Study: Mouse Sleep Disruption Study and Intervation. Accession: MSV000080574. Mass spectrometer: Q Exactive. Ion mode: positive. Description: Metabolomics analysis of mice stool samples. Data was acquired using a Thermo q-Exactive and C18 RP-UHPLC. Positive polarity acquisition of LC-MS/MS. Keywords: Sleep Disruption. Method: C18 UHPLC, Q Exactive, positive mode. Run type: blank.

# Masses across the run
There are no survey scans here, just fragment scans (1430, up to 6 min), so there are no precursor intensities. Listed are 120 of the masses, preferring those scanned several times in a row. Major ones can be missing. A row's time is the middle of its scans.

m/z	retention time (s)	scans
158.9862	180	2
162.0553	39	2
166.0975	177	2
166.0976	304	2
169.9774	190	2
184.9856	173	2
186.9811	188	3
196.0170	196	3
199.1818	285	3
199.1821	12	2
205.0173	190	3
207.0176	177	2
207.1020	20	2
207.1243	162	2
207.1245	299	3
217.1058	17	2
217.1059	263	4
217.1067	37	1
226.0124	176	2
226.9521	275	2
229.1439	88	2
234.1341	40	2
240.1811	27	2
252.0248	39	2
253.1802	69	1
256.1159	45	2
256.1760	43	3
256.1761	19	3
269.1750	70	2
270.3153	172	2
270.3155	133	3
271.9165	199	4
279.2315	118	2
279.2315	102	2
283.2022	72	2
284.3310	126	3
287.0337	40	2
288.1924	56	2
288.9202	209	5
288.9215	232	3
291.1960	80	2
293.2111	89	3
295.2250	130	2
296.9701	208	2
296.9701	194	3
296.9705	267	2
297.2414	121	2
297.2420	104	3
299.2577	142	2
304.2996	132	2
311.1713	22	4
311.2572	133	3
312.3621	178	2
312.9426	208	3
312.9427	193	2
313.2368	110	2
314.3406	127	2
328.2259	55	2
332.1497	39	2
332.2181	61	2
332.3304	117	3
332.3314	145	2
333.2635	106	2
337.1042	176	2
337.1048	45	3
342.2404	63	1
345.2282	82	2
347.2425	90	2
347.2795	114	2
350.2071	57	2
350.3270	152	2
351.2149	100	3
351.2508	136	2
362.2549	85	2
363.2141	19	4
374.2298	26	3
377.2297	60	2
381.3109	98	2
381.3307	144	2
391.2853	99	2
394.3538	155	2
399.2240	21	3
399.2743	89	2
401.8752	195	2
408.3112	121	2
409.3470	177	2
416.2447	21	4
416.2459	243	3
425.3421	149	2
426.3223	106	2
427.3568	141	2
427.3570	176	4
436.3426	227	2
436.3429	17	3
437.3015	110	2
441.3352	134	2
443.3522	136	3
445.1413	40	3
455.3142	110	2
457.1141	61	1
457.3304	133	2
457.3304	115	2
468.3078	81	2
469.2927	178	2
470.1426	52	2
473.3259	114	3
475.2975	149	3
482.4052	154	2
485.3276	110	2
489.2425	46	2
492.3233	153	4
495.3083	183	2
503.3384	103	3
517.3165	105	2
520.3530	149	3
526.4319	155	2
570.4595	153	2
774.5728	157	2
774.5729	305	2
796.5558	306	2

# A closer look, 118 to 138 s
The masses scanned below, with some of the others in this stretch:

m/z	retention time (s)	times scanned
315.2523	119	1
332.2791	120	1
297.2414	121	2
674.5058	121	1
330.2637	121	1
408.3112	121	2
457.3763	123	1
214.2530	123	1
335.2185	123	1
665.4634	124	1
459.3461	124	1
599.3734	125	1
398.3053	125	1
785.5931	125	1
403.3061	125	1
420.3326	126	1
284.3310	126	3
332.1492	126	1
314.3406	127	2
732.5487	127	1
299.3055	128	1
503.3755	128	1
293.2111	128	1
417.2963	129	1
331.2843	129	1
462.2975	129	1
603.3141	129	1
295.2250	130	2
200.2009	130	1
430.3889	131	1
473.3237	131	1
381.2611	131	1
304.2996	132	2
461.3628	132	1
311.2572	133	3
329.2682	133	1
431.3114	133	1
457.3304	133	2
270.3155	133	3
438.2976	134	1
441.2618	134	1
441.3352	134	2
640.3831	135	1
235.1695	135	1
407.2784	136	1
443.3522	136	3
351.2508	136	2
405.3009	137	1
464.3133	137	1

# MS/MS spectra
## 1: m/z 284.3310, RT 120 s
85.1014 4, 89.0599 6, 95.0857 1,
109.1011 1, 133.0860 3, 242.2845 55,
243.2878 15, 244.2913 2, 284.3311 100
The ion is C19H42N+. Class: Organonitrogen compounds.
Assigned peaks: 85.1014: C6H13+ | 242.2845: C16H36N+ loss of C3H6 | 284.3311: precursor

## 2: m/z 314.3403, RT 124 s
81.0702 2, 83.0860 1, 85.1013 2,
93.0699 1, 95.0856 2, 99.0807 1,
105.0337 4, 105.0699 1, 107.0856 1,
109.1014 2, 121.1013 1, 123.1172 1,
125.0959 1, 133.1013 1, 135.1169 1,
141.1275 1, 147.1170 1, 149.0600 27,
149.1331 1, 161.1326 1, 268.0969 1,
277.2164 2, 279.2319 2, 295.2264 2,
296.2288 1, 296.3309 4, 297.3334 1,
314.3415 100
Neutral losses: H2O to 296.3309. Small ions: 109.1014 C8H13+, 95.0856 C7H11+, 85.1013 C6H13+, 81.0702 C6H9+. No confident formula. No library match.

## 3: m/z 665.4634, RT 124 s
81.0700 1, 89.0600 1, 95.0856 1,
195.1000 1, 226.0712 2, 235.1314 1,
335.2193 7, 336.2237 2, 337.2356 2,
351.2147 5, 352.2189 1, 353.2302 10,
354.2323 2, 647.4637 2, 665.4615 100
C36H66NaO9+; most likely C36H66O9 as [M+Na]+. No structure assigned. Class: Fatty Acyls.
Assigned peaks: 81.0700: C6H9+ | 95.0856: C7H11+ | 195.1000: C9H16NaO3+ | 235.1314: C12H20NaO3+ | 335.2193: C18H32NaO4+ | 353.2302: C18H34NaO5+ | 665.4615: precursor

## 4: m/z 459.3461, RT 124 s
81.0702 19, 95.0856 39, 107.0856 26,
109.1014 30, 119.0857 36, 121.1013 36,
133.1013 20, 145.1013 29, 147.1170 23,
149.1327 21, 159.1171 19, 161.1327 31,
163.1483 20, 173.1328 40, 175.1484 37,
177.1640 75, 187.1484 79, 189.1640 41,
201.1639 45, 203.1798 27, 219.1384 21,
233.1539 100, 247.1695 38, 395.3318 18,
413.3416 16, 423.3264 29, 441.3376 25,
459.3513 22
C29H47O4+; most likely C29H46O4 as [M+H]+. No structure assigned. Class: Prenol lipids.
Assigned peaks: 81.0702: C6H9+ | 95.0856: C7H11+ | 107.0856: C8H11+ | 109.1014: C8H13+ | 119.0857: C9H11+ | 121.1013: C9H13+ | 133.1013: C10H13+ | 145.1013: C11H13+ | 147.1170: C11H15+ | 149.1327: C11H17+ | 159.1171: C12H15+ | 161.1327: C12H17+ | 163.1483: C12H19+ | 173.1328: C13H17+ | 175.1484: C13H19+ | 177.1640: C13H21+ | 187.1484: C14H19+ | 189.1640: C14H21+ | 201.1639: C15H21+ | 203.1798: C15H23+ | 219.1384: C14H19O2+ | 233.1539: C15H21O2+ | 247.1695: C16H23O2+ | 395.3318: C28H43O+ loss of CH2O2 + H2O | 413.3416: C28H45O2+ loss of CH2O2 | 423.3264: C29H43O2+ loss of 2 H2O | 441.3376: C29H45O3+ loss of H2O | 459.3513: precursor

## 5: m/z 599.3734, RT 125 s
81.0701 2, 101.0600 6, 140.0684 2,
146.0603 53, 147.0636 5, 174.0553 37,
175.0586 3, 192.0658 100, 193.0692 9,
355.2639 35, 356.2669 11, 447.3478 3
C34H51N2O7+; most likely C34H47NO7 as [M+NH4]+. No structure assigned. Class: Steroids and steroid derivatives.
Assigned peaks: 101.0600: C5H9O2+ | 146.0603: C9H8NO+ | 174.0553: C10H8NO2+ | 192.0658: C10H10NO3+ | 355.2639: C24H35O2+
Ranked candidates for C34H47NO7 [M+NH4]+: CC(CCC(=O)O)C1CCC2C3C(O)CC4CC(OC(=O)CC5C(=O)Nc6ccccc65)CCC4(C)C3CC(O)C12C (in silico) 15% | other 85%

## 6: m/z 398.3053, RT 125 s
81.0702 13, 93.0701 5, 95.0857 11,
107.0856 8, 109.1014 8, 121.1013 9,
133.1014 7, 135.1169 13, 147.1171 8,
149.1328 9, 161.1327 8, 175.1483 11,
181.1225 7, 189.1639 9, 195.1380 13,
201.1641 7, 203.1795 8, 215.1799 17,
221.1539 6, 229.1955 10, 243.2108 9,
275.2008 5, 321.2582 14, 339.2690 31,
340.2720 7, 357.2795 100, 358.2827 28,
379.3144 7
Tentative composition C26H40NO2+.
Assigned peaks: 81.0702: C6H9+ | 93.0701: C7H9+ | 95.0857: C7H11+ | 107.0856: C8H11+ | 109.1014: C8H13+ | 121.1013: C9H13+ | 133.1014: C10H13+ | 135.1169: C10H15+ | 147.1171: C11H15+ | 149.1328: C11H17+ | 161.1327: C12H17+ | 175.1483: C13H19+ | 181.1225: C11H17O2+ | 189.1639: C14H21+ | 195.1380: C12H19O2+ | 201.1641: C15H21+ | 203.1795: C15H23+ | 215.1799: C16H23+ | 221.1539: C14H21O2+ | 229.1955: C17H25+ | 243.2108: C18H27+ | 275.2008: C18H27O2+ | 321.2582: C24H33+ loss of C2H7NO2 | 339.2690: C24H35O+ loss of C2H5NO | 357.2795: C24H37O2+ loss of C2H3N
Ranked candidates for C26H43NO4 [M+H-2H2O]+: CC(=O)NC1CC2CC(O)CCC2(C)C2CCC3(C)C(C(C)CCC(=O)O)CCC3C12 10% | CC(=O)NC1CCC2(C)C(C1)CC(O)C1C2CCC2(C)C(C(C)CCC(=O)O)CCC12 (in silico) 7% | other 83%

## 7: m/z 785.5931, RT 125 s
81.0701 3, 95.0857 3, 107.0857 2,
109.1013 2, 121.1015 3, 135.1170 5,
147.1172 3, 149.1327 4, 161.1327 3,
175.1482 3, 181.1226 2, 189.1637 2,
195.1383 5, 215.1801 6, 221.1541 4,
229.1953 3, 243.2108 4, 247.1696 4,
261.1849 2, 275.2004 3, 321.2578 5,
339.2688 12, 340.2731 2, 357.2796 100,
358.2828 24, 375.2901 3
The ion is C48H81O8+. Class: Steroids and steroid derivatives.
Assigned peaks: 135.1170: C10H15+ | 195.1383: C12H19O2+ | 215.1801: C16H23+ | 247.1696: C16H23O2+ | 321.2578: C24H33+ | 339.2688: C24H35O+ | 357.2796: C24H37O2+

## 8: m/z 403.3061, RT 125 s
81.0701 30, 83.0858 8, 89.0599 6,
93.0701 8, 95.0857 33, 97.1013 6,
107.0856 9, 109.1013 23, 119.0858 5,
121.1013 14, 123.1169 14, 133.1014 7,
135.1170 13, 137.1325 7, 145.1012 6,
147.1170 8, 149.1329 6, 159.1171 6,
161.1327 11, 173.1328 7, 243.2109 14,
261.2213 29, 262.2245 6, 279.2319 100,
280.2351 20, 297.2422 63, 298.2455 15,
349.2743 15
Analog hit: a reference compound | CC(CCC(=O)OCC=CCO)C1CCC2C3C(O)C(O)C4CC(O)CCC4(C)C3CCC12C | [M+H]+ | delta -76.0313 | -C6H4. 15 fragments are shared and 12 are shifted. Likely C22H42O6, observed as [M+H]+. Treat the relationship as a lead only.
Assigned peaks: 81.0701: C6H9+ | 83.0858: C6H11+ | 93.0701: C7H9+ | 95.0857: C7H11+ | 97.1013: C7H13+ | 107.0856: C8H11+ | 109.1013: C8H13+ | 119.0858: C9H11+ | 121.1013: C9H13+ | 123.1169: C9H15+ | 133.1014: C10H13+ | 135.1170: C10H15+ | 137.1325: C10H17+ | 145.1012: C11H13+ | 147.1170: C11H15+ | 149.1329: C11H17+ | 159.1171: C12H15+ | 161.1327: C12H17+ | 173.1328: C13H17+ | 349.2743: C22H37O3+ loss of 3 H2O

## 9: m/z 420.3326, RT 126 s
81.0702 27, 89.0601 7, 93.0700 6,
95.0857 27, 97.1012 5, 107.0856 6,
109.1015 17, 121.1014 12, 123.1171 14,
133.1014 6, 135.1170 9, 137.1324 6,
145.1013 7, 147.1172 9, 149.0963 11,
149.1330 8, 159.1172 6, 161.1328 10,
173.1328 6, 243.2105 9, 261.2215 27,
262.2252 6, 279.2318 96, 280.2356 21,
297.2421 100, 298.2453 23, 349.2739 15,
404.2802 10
Comes out with scan 8, and together they fit one molecule, C22H42O6, as [M+H]+ there and [M+NH4]+ here. That would make the ion C22H46NO6+.

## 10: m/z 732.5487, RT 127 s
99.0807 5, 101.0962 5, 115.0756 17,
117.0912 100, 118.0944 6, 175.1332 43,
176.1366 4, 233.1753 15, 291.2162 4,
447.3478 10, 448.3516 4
Tentatively PPG (12), CC(O)COC(C)COC(C)COC(C)COC(C)COC(C)COC(C)COC(C)COC(C)COC(C)COC(C)COC(C)CO (C36H74O13, [M+NH4]+). Class: Organooxygen compounds.
Assigned peaks: 99.0807: C6H11O+ | 101.0962: C6H13O+ | 115.0756: C6H11O2+ | 117.0912: C6H13O2+ | 175.1332: C9H19O3+ | 233.1753: C12H25O4+ | 291.2162: C15H31O5+
Ranked candidates for C36H74O13 [M+NH4]+: PPG (12), CC(O)COC(C)COC(C)COC(C)COC(C)COC(C)COC(C)COC(C)COC(C)COC(C)COC(C)COC(C)CO 68% | OCCCOCCCOCCCOCCCOCCCOCCCOCCCOCCCOCCCOCCCOCCCOCCCO 5% | other 27%

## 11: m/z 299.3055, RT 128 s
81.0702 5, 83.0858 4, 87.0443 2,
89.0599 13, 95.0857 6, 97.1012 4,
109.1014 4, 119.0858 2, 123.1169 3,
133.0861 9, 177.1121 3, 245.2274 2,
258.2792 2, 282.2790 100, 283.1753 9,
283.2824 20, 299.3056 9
C18H39N2O+; most likely C18H38N2O as [M+H]+. No structure assigned.
Assigned peaks: 81.0702: C6H9+ | 95.0857: C7H11+ | 282.2790: C18H36NO+ loss of NH3 | 299.3056: precursor
Ranked candidates for C18H38N2O [M+H]+: N-(2-aminoethyl)hexadecanamide, CCCCCCCCCCCCCCCC(=O)NCCN 15% | CCCCCCCCCCCCCCC(=O)NCCCN (in silico) 8% | other 77%

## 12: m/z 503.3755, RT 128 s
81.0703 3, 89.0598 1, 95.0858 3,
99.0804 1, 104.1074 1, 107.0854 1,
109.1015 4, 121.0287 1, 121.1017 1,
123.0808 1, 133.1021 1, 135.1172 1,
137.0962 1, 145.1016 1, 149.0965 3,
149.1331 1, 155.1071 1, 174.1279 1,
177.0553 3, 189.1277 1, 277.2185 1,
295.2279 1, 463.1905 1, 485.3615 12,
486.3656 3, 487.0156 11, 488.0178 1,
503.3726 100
Small ions: 174.1279 C12H16N+, 149.1331 C11H17+, 145.1016 C11H13+, 135.1172 C10H15+, 133.1021 C10H13+, 121.1017 C9H13+, 109.1015 C8H13+, 107.0854 C8H11+, 104.1074 C5H14NO+, 95.0858 C7H11+, 89.0598 C4H9O2+, 81.0703 C6H9+. No confident formula. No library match.

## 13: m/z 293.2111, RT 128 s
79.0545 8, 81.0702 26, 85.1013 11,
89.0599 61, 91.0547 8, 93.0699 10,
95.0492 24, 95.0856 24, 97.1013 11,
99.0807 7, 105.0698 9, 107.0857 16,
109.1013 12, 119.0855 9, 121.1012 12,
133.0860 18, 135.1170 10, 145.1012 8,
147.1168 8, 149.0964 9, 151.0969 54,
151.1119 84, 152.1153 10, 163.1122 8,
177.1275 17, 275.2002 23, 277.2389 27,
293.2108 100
The ion is C18H29O3+.
Assigned peaks: 79.0545: C6H7+ | 81.0702: C6H9+ | 85.1013: C6H13+ | 91.0547: C7H7+ | 93.0699: C7H9+ | 95.0492: C6H7O+ | 95.0856: C7H11+ | 97.1013: C7H13+ | 99.0807: C6H11O+ | 105.0698: C8H9+ | 107.0857: C8H11+ | 109.1013: C8H13+ | 119.0855: C9H11+ | 121.1012: C9H13+ | 135.1170: C10H15+ | 145.1012: C11H13+ | 147.1168: C11H15+ | 149.0964: C10H13O+ | 151.1119: C10H15O+ | 163.1122: C11H15O+ | 177.1275: C12H17O+ | 275.2002: C18H27O2+ loss of H2O | 293.2108: precursor

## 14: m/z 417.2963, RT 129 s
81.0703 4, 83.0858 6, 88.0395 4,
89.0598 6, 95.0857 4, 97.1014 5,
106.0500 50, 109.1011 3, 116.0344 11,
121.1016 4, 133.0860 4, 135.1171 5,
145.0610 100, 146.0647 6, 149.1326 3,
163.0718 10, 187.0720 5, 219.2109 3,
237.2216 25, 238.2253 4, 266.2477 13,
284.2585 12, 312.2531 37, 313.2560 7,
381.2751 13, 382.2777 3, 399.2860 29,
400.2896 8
C21H41N2O6+; most likely C21H40N2O6 as [M+H]+. No structure assigned. Class: Carboxylic acids and derivatives.
Assigned peaks: 81.0703: C6H9+ | 83.0858: C6H11+ | 88.0395: C3H6NO2+ | 95.0857: C7H11+ | 97.1014: C7H13+ | 106.0500: C3H8NO3+ | 116.0344: C4H6NO3+ | 121.1016: C9H13+ | 135.1171: C10H15+ | 145.0610: C5H9N2O3+ | 163.0718: C5H11N2O4+ | 187.0720: C7H11N2O4+ | 237.2216: C16H29O+ | 266.2477: C17H32NO+ | 284.2585: C17H34NO2+ | 312.2531: C18H34NO3+ | 381.2751: C21H37N2O4+ loss of 2 H2O | 399.2860: C21H39N2O5+ loss of H2O
Ranked candidates for C21H40N2O6 [M+H]+: CCCCCCCCCCCCCC(O)CC(=O)NCC(=O)NC(CO)C(=O)O (in silico) 15% | CC(C)CCCCCCCCCCC(O)CC(=O)NCC(=O)NC(CO)C(=O)O (in silico) 6% | other 79%

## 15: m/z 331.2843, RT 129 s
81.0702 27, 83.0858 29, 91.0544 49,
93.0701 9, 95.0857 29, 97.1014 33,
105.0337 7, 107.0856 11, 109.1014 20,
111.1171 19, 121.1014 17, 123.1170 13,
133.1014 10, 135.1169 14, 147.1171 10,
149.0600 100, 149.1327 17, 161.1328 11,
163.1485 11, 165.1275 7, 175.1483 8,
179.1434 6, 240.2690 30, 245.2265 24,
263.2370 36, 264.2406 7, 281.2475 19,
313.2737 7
C19H39O4+; most likely C19H38O4 as [M+H]+. No structure assigned. Class: Fatty Acyls.
Assigned peaks: 81.0702: C6H9+ | 83.0858: C6H11+ | 91.0544: C7H7+ | 93.0701: C7H9+ | 95.0857: C7H11+ | 97.1014: C7H13+ | 107.0856: C8H11+ | 109.1014: C8H13+ | 111.1171: C8H15+ | 121.1014: C9H13+ | 123.1170: C9H15+ | 133.1014: C10H13+ | 135.1169: C10H15+ | 147.1171: C11H15+ | 149.1327: C11H17+ | 161.1328: C12H17+ | 163.1485: C12H19+ | 165.1275: C11H17O+ | 175.1483: C13H19+ | 179.1434: C12H19O+ | 245.2265: C18H29+ | 263.2370: C18H31O+ | 281.2475: C18H33O2+ | 313.2737: C19H37O3+ loss of H2O
Ranked candidates for C19H38O4 [M+H]+: methyl 9,18-dihydroxyoctadecanoate, COC(=O)CCCCCCCC(O)CCCCCCCCCO 14% | methyl 10,18-dihydroxyoctadecanoate, COC(=O)CCCCCCCCC(O)CCCCCCCCO 13% | methyl 9,10-dihydroxyoctadecanoate, CCCCCCCCC(O)C(O)CCCCCCCC(=O)OC 4% | other 69%

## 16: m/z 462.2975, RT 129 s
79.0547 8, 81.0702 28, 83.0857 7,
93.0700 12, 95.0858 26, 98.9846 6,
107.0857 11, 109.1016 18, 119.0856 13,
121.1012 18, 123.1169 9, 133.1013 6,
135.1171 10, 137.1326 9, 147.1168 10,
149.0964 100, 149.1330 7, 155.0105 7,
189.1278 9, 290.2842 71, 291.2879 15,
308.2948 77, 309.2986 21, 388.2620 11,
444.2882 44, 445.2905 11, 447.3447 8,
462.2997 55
Neutral losses: H2O to 444.2882. Tentative formulas, best first: C23H45NO6P+ 0.52; C30H40NO3+ 0.28; C25H40N3O5+ 0.18. If right, neutral C23H44NO6P, [M+H]+. Under C23H45NO6P+: assigned ions: 444.2882 C23H43NO5P+, 388.2620 C20H39NO4P+, 308.2948 C20H38NO+, 290.2842 C20H36N+, 189.1278 C13H17O+, 155.0105 C3H8O5P+, 149.1330 C11H17+, 149.0964 C10H13O+, 147.1168 C11H15+, 137.1326 C10H17+, 135.1171 C10H15+, 133.1013 C10H13+, 123.1169 C9H15+, 121.1012 C9H13+, 119.0856 C9H11+, 109.1016 C8H13+, 107.0857 C8H11+, 98.9846 H4O4P+, 95.0858 C7H11+, 93.0700 C7H9+, 83.0857 C6H11+, 81.0702 C6H9+, 79.0547 C6H7+. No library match. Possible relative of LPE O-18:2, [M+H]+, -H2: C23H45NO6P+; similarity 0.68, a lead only.

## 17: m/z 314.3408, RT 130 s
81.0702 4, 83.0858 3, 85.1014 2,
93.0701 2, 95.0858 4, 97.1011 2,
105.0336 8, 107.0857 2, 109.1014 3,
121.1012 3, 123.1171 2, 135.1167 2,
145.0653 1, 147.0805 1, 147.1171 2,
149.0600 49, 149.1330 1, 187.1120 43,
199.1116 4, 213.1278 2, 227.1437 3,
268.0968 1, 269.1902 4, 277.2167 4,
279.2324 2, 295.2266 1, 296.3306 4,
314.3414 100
Small ions: 109.1014 C8H13+, 95.0858 C7H11+, 83.0858 C6H11+, 81.0702 C6H9+. No confident formula. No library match.

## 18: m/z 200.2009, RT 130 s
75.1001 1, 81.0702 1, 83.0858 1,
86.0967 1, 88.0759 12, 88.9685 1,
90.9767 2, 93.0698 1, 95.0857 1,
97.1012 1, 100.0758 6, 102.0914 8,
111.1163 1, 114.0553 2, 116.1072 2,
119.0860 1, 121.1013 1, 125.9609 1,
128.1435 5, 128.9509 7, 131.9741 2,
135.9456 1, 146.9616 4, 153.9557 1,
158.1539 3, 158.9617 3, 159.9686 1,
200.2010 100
C12H26NO+; most likely C12H25NO as [M+H]+. No structure assigned.
Assigned peaks: 81.0702: C6H9+ | 83.0858: C6H11+ | 86.0967: C5H12N+ | 88.0759: C4H10NO+ | 93.0698: C7H9+ | 95.0857: C7H11+ | 97.1012: C7H13+ | 100.0758: C5H10NO+ | 102.0914: C5H12NO+ loss of C7H14 | 111.1163: C8H15+ loss of C4H11NO | 116.1072: C6H14NO+ loss of C6H12 | 128.1435: C8H18N+ loss of C4H8O | 158.1539: C9H20NO+ loss of C3H6 | 200.2010: precursor

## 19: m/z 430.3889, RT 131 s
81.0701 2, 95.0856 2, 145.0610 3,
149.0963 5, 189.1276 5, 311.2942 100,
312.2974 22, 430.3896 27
[M]+ of C25H52NO4; a weak lead is bis(2-hydroxyethyl)-methyl-(2-octadecanoyloxyethyl)azanium, CCCCCCCCCCCCCCCCCC(=O)OCC[N+](C)(CCO)CCO or something close to it.
Assigned peaks: 149.0963: C10H13O+ | 189.1276: C13H17O+ | 311.2942: C20H39O2+ | 430.3896: precursor

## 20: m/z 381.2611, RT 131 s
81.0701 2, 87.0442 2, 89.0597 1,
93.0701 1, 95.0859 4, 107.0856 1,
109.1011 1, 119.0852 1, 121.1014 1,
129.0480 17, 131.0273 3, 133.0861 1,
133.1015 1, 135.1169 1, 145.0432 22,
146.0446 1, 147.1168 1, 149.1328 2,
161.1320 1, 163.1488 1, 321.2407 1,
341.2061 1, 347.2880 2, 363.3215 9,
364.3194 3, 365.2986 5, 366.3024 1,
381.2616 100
Small ions: 163.1488 C12H19+, 149.1328 C11H17+, 109.1011 C8H13+, 95.0859 C7H11+, 87.0442 C4H7O2+, 81.0701 C6H9+. No confident formula. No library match.

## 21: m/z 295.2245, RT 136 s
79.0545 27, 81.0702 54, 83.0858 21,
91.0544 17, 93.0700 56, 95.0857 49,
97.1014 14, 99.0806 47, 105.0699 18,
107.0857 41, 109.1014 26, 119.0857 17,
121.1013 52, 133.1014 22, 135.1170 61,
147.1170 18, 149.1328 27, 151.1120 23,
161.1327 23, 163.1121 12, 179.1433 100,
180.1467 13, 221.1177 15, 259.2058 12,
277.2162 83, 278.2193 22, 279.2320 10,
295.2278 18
C18H30O3, seen as [M+H]+: FA 18:3;O. Only the carbons, unsaturation and extra oxygens of the chain are known. Compound class: fatty acid.
Assigned peaks: 79.0545: C6H7+ | 81.0702: C6H9+ | 83.0858: C6H11+ | 91.0544: C7H7+ | 93.0700: C7H9+ | 95.0857: C7H11+ | 97.1014: C7H13+ | 99.0806: C6H11O+ | 105.0699: C8H9+ | 107.0857: C8H11+ | 109.1014: C8H13+ | 119.0857: C9H11+ | 121.1013: C9H13+ | 133.1014: C10H13+ | 135.1170: C10H15+ | 147.1170: C11H15+ | 149.1328: C11H17+ | 151.1120: C10H15O+ | 161.1327: C12H17+ | 163.1121: C11H15O+ | 179.1433: C12H19O+ | 259.2058: C18H27O+ loss of 2 H2O | 277.2162: C18H29O2+ loss of H2O | 295.2278: precursor

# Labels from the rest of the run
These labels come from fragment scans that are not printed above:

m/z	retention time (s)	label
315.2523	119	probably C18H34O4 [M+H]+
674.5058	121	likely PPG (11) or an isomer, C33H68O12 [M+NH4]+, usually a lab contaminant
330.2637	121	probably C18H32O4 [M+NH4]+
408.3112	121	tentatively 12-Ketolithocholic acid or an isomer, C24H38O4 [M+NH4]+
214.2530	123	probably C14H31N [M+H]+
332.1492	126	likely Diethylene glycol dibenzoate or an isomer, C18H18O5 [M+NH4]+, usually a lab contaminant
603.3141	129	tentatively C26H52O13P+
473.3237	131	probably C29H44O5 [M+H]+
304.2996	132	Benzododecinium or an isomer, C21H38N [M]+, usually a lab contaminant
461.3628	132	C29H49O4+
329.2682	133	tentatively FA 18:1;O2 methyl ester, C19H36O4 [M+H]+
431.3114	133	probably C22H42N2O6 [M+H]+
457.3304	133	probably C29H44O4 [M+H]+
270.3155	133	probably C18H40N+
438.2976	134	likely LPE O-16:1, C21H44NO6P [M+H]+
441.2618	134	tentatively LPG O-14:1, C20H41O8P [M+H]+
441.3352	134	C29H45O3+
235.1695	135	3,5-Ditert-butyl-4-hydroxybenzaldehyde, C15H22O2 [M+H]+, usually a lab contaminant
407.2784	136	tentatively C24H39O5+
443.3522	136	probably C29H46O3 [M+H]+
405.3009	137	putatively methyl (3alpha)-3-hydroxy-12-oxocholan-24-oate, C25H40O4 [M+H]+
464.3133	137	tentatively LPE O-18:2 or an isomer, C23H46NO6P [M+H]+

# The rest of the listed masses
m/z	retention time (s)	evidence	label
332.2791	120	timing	probably [M+NH4]+ of the molecule that gives 315.2523 (C18H34O4)
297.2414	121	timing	probably [M+H-H2O]+ of the molecule that gives 315.2523 (C18H34O4)
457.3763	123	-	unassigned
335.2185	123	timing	probably [M+Na]+ of the molecule that gives 330.2637 (C18H32O4)
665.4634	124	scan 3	probably C36H66O9 [M+Na]+
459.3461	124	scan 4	probably C29H46O4 [M+H]+
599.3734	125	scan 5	probably C34H47NO7 [M+NH4]+
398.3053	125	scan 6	tentatively C26H40NO2+
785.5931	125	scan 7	C48H81O8+
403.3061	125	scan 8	probably C22H42O6 [M+H]+
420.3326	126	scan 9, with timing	probably [M+NH4]+ of the molecule that gives 403.3061 (C22H42O6)
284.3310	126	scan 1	C19H42N+
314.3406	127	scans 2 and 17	unassigned
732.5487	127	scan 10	tentatively PPG (12), C36H74O13 [M+NH4]+, usually a lab contaminant
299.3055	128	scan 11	probably C18H38N2O [M+H]+
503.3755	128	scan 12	unassigned
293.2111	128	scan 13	C18H29O3+
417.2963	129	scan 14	probably C21H40N2O6 [M+H]+
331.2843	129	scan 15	probably C19H38O4 [M+H]+
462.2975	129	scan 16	unassigned
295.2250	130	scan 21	putatively FA 18:3;O, C18H30O3 [M+H]+
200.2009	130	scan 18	probably C12H25NO [M+H]+
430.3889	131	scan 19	tentatively bis(2-hydroxyethyl)-methyl-(2-octadecanoyloxyethyl)azanium or an isomer, C25H52NO4 [M]+, usually a lab contaminant
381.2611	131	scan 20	unassigned
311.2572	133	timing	probably [M+H-H2O]+ of the molecule that gives 329.2682 (tentatively FA 18:1;O2 methyl ester)
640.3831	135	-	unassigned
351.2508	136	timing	probably [M+Na]+ of the molecule that gives 329.2682 (tentatively FA 18:1;O2 methyl ester)

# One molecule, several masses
- At 119 s, 3 masses probably come from one molecule, C18H34O4: 315.2523 [M+H]+, 332.2791 [M+NH4]+ and 297.2414 [M+H-H2O]+.
- At 121 s, 2 masses probably come from one molecule, C18H32O4: 330.2637 [M+NH4]+ and 335.2185 [M+Na]+.
- At 125 s, 2 masses probably come from one molecule, C22H42O6: 403.3061 [M+H]+ and 420.3326 [M+NH4]+.
- At 133 s, 3 masses probably come from one molecule, tentatively FA 18:1;O2 methyl ester (C19H36O4): 329.2682 [M+H]+, 351.2508 [M+Na]+ and 311.2572 [M+H-H2O]+.